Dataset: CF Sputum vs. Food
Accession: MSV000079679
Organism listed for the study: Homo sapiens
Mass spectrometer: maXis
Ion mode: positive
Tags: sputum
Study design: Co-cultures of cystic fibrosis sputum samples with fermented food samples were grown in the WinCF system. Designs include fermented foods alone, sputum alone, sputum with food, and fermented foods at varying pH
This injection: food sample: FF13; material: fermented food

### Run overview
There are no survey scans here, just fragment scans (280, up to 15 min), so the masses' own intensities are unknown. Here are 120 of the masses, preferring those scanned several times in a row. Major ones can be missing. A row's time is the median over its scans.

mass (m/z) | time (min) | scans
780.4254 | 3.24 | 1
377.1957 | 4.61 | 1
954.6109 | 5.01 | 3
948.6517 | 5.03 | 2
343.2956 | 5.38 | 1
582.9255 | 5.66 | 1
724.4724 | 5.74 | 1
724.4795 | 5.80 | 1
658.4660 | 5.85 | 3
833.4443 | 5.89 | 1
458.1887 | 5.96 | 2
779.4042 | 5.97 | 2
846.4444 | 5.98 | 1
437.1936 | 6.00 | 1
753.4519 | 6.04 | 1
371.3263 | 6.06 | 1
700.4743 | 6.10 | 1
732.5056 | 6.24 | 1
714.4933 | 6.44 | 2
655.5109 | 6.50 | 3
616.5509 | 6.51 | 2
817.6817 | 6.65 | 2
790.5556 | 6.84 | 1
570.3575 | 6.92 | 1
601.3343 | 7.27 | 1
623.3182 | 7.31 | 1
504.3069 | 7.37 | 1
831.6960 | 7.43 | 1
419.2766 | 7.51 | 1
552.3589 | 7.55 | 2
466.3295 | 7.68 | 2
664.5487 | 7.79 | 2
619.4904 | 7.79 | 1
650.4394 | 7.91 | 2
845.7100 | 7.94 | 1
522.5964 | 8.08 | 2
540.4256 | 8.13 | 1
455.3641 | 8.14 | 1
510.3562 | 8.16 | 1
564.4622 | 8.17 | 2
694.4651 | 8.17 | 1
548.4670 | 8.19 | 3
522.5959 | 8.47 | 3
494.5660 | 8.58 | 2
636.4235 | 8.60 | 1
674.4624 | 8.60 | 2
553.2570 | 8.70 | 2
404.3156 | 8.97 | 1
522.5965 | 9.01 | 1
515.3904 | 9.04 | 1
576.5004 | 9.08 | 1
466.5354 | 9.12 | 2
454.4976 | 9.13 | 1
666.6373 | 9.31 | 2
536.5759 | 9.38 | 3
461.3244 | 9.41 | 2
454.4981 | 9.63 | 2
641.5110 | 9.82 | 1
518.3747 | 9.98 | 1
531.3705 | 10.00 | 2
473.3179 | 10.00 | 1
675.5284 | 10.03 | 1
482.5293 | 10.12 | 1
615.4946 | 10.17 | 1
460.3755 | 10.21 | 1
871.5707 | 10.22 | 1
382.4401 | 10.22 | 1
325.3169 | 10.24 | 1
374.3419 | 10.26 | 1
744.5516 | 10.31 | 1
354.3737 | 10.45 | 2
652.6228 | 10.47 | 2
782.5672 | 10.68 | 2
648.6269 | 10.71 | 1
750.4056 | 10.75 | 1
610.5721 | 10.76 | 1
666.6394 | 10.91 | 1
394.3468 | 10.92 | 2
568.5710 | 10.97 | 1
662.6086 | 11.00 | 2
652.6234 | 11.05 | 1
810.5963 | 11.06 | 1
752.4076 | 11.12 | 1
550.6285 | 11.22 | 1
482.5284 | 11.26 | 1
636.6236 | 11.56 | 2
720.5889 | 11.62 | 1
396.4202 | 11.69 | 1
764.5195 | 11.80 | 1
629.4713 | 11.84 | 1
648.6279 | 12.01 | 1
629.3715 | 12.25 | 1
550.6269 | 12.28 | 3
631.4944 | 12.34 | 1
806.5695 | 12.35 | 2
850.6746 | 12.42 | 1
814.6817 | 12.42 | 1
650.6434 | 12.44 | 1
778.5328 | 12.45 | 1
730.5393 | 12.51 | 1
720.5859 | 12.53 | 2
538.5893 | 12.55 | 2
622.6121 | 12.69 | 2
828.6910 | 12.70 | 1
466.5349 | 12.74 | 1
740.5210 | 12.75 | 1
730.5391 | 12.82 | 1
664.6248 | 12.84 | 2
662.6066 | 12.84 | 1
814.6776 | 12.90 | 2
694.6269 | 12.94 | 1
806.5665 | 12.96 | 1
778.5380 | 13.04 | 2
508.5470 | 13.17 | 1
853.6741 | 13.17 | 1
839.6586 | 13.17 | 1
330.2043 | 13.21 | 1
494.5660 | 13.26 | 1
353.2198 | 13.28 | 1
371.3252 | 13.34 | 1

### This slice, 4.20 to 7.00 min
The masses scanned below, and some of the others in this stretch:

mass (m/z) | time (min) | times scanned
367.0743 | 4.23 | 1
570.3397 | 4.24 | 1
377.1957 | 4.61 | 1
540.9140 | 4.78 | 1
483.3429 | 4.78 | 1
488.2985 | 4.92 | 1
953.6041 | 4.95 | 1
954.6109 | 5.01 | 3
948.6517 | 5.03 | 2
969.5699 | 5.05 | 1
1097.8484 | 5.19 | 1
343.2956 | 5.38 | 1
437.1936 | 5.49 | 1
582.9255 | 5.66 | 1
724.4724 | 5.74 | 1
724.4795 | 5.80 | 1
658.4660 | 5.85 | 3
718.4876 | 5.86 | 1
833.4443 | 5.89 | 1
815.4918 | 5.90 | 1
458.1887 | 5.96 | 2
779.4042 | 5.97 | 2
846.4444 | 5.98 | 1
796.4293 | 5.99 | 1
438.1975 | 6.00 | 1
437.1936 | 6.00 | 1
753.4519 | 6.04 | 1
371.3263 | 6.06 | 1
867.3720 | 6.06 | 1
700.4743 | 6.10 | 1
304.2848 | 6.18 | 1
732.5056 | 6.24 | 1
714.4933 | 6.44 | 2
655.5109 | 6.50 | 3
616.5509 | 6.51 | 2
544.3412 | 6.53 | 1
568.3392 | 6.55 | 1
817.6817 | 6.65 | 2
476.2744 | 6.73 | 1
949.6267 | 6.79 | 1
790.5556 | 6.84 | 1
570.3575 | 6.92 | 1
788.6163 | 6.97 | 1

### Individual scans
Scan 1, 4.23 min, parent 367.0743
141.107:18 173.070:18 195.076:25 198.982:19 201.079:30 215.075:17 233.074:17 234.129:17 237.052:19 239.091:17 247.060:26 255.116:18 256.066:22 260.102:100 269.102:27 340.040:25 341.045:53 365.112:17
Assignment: Formula: undetermined. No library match.

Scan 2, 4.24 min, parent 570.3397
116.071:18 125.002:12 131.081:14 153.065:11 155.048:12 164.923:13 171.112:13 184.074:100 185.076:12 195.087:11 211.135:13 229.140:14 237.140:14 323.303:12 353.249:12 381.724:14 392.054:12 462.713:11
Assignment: Low-mass fragments fit 131.081 C5H11N2O2+, 116.071 C5H10NO2+. Formula: undetermined. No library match.

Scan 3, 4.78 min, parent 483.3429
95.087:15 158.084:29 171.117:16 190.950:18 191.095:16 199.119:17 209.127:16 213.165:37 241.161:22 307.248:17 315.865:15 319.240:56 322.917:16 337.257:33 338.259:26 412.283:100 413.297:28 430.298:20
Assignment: Tentatively glycocholic acid, CC(CCC(=O)NCC(=O)O)C1CCC2C3C(O)CC4CC(O)CCC4(C)C3CC(O)C12C or a related isomer (C26H43NO6, [M+NH4]+).
Fragment ions:
- 158.084 C10H10N2+•
- 171.117 C13H15+
- 191.095 C11H13NO2+•
- 213.165 C16H21+
- 307.248 C16H35O5+
- 319.240 C19H31N2O2+
- 412.283 C23H40O6+•
- 430.298 C26H40NO4+ loss of 2 H2O + NH3
Possible structures for C26H43NO6 [M+NH4]+ (probability):
- glycocholic acid, CC(CCC(=O)NCC(=O)O)C1CCC2C3C(O)CC4CC(O)CCC4(C)C3CC(O)C12C, p=0.24
- glycohyocholic acid, CC(CCC(=O)NCC(=O)O)C1CCC2C3C(O)C(O)C4CC(O)CCC4(C)C3CCC12C, p=0.13
- CC(CCC(=O)NCC(=O)O)C1CCC2C3CC(O)C4CC(O)CCC4(C)C3CC(O)C12C, p=0.13
- CC(CCC(=O)NCC(=O)O)C1CCC2C3CC(O)C4C(O)CCCC4(C)C3CC(O)C12C, p=0.07
- CC(CCC(=O)NCC(=O)O)C1CCC2C3(O)CCC4CC(O)CCC4(C)C3CC(O)C12C, p=0.04
- none of these, p=0.39

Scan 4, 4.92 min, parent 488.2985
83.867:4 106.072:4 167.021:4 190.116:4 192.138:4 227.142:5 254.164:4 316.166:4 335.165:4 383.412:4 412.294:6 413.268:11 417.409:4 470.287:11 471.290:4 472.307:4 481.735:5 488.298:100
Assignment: Tentatively glycocholic acid, CC(CCC(=O)NCC(=O)O)C1CCC2C3C(O)CC4CC(O)CCC4(C)C3CC(O)C12C or a related isomer (C26H43NO6, [M+Na]+).

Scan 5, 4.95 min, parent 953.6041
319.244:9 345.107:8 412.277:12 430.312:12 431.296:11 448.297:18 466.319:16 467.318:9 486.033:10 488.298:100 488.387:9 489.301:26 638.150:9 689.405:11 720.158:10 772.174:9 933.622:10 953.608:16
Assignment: Comes out with scan 4, and together they fit one molecule, C26H43NO6, as [M+Na]+ there and [2M+Na]+ here. The ion is then C52H86N2NaO12+.
Fragment ions:
- 430.312 C30H40NO+
- 431.296 C30H39O2+
- 466.319 C26H44NO6+
- 953.608 C52H86N2NaO12+ precursor

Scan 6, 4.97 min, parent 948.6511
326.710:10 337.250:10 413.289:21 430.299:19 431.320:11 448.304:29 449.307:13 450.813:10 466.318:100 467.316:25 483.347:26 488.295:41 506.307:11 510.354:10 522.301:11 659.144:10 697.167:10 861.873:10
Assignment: The ion is C52H90N3O12+. Another ion of the same compound would help confirm this.
Fragment ions:
- 337.250 C19H33N2O3+
- 430.299 C29H38N2O+•
- 431.320 C30H41NO+•
- 466.318 C26H44NO6+
- 467.316 C30H43O4+
- 483.347 C31H47O4+
- 510.354 C27H48N3O6+
- 522.301 C23H44N3O10+

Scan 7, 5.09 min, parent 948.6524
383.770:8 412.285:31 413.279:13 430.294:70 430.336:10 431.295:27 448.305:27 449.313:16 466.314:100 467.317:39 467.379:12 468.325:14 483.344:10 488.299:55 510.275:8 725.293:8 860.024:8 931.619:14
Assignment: The ion is C52H90N3O12+. Another ion of the same compound would help confirm this.
Fragment ions:
- 412.285 C26H38NO3+
- 413.279 C25H37N2O3+
- 430.336 C30H42N2+•
- 448.305 C26H42NO5+
- 449.313 C23H45O8+
- 466.314 C21H44N3O8+
- 467.379 C31H49NO2+•
- 483.344 C26H47N2O6+
- 510.275 C32H36N3O3+

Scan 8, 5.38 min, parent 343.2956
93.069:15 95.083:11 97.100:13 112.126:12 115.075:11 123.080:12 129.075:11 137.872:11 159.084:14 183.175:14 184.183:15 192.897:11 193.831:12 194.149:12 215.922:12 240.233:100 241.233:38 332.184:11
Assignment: The ion is C19H39N2O3+.

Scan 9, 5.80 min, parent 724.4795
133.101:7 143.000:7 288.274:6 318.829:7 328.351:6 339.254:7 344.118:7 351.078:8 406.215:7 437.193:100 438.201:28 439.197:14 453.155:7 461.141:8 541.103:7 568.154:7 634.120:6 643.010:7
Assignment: Low-mass fragments fit 133.101 C10H13+. Formula: undetermined. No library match.

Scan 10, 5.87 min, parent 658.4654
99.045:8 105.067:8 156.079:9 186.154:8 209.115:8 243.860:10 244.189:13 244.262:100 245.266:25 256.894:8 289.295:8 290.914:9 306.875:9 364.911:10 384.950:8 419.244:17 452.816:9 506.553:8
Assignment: Formula: undetermined. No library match.

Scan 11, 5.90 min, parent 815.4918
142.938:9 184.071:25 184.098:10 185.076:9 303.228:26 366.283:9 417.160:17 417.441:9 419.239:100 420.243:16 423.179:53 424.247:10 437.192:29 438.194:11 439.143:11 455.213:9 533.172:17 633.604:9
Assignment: Best ion formula, uncertain: C44H72NaO12+.
Fragment ions:
- 455.213 C19H35O12+

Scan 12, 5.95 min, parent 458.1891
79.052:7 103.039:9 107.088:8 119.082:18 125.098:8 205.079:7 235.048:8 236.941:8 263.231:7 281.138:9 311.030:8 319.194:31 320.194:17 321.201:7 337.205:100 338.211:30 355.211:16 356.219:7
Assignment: Low-mass fragments fit 103.039 C4H7O3+. Formula: undetermined. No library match.

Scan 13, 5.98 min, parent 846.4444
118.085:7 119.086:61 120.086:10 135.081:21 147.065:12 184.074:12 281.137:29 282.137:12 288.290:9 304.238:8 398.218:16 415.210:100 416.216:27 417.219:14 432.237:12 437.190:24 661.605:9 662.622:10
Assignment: Low-mass fragments fit 135.081 C9H11O+, 119.086 C9H11+. Formula: undetermined. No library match.

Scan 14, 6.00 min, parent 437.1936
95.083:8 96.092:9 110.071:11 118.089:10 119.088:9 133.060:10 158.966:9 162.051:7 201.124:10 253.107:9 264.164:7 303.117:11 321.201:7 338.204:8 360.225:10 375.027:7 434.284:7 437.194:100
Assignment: Best ion formula, uncertain: C24H30NaO6+.

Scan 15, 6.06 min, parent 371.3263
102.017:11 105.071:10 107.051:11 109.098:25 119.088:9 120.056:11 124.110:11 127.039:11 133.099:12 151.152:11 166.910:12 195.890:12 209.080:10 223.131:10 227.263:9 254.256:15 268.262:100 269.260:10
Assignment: Low-mass fragments fit 127.039 C6H7O3+, 120.056 C6H6N3+. Formula: undetermined. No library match.

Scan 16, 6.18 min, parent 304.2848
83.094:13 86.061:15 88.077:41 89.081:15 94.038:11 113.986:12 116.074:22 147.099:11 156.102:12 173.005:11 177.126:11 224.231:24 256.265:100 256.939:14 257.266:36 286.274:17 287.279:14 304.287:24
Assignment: Best ion formula, uncertain: C17H38NO3+. Much of the strong signal is not assigned to this ion.

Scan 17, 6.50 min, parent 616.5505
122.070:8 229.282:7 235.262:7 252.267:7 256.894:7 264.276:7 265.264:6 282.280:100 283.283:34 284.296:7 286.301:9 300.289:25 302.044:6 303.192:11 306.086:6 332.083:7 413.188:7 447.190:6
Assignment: Best ion formula, uncertain: C36H74NO6+.
Fragment ions:
- 282.280 C18H36NO+
- 284.296 C18H38NO+
- 300.289 C18H38NO2+

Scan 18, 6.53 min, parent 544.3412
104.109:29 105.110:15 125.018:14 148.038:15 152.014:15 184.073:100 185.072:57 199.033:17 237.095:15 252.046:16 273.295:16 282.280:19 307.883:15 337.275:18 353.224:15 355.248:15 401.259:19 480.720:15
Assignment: Best ion formula, uncertain: C28H51NO7P+.

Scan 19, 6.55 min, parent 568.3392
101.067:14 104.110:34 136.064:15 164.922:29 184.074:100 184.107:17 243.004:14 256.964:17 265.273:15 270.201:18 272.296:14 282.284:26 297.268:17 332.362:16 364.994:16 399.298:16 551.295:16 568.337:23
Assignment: C30H51NO7P+; most likely C30H50NO7P as [M+H]+. No structure assigned.

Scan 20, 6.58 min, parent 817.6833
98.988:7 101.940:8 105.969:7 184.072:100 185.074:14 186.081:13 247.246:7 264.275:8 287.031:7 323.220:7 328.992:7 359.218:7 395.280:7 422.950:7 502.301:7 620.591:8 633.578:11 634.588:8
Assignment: Best ion formula, uncertain: C46H94N2O7P+. This scan alone may not settle the call.

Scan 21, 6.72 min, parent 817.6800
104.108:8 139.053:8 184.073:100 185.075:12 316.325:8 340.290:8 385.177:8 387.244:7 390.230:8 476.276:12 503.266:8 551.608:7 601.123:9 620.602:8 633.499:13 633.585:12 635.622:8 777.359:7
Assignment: Probably PC O-38:2, C46H90NO7P, as [M+NH4]+.
Fragment ions:
- 104.108 C5H14NO+
- 633.499 C34H70N2O6P+

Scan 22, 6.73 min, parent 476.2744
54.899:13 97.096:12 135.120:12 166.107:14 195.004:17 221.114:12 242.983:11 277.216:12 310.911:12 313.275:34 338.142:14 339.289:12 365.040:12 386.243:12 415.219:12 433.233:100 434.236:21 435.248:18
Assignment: Best ion formula, uncertain: C21H44NNaO7P+. Possibly formed in the source.
Fragment ions:
- 166.107 C6H16NO4+
- 195.004 C3H9NaO6P+
- 313.275 C19H37O3+
- 339.289 C19H40NaO3+
- 386.243 C18H38NNaO4P+ loss of C3H6O3
- 433.233 C19H39NaO7P+ loss of C2H5N
- 435.248 C19H41NaO7P+ loss of C2H3N

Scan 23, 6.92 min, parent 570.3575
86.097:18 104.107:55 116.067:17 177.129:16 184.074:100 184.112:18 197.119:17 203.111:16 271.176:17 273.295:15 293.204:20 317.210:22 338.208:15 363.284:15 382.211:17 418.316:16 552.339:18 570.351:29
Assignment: [M+H]+ of LPC 22:5, C30H52NO7P (rule-based lipid annotation).
Fragment ions:
- 86.097 C5H12N+
- 104.107 C5H14NO+
- 184.112 C13H14N+
- 197.119 C14H15N+•
- 570.351 C30H53NO7P+ precursor

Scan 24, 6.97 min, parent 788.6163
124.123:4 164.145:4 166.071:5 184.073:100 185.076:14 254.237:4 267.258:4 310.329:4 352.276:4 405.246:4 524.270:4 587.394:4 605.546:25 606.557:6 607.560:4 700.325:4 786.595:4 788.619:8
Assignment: Lipid: PC 36:1 (C44H86NO8P, [M+H]+). Only the total of carbons and double bonds is known.
Fragment ions:
- 166.071 C5H12NO5+
- 606.557 C35H77NO4P+
- 788.619 C44H87NO8P+ precursor

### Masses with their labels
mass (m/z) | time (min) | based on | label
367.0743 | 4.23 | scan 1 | no label
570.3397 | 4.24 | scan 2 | no label
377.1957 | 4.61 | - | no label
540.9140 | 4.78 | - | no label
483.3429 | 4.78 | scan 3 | tentatively glycocholic acid or an isomer, C26H43NO6 [M+NH4]+
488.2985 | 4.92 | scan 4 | tentatively glycocholic acid or an isomer, C26H43NO6 [M+Na]+
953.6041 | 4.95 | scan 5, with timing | probably [2M+Na]+ of the molecule that gives 488.2985 (tentatively glycocholic acid or an isomer)
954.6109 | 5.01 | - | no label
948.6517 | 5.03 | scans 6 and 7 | probably C52H90N3O12+
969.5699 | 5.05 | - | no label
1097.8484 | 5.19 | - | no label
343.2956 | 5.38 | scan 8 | probably C19H39N2O3+
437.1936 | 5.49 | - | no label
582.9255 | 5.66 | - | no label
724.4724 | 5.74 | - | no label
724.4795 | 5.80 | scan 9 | no label
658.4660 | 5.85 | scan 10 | no label
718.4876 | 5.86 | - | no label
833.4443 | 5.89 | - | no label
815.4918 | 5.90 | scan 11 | tentatively C44H72NaO12+
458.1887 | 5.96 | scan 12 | no label
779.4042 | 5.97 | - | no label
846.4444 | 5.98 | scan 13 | no label
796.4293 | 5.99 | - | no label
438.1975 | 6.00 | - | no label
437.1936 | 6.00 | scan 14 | tentatively C24H30NaO6+
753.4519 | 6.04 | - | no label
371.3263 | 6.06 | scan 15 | no label
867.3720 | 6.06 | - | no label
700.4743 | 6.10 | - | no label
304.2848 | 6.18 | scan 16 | tentatively C17H38NO3+ (the spectrum may be mixed)
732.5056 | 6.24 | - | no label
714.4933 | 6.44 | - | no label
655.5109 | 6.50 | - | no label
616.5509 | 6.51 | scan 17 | tentatively C36H74NO6+
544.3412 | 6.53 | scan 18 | tentatively C28H51NO7P+
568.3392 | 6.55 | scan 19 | probably C30H50NO7P [M+H]+
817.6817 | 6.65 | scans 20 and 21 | likely PC O-38:2, C46H90NO7P [M+NH4]+
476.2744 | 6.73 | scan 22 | tentatively C21H44NNaO7P+
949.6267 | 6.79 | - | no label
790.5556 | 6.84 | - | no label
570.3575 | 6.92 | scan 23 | LPC 22:5, C30H52NO7P [M+H]+
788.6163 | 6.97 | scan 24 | PC 36:1, C44H86NO8P [M+H]+

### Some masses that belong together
- At 4.92 min, 2 masses probably come from one molecule, tentatively glycocholic acid or an isomer (C26H43NO6): 488.2985 [M+Na]+ and 953.6041 [2M+Na]+.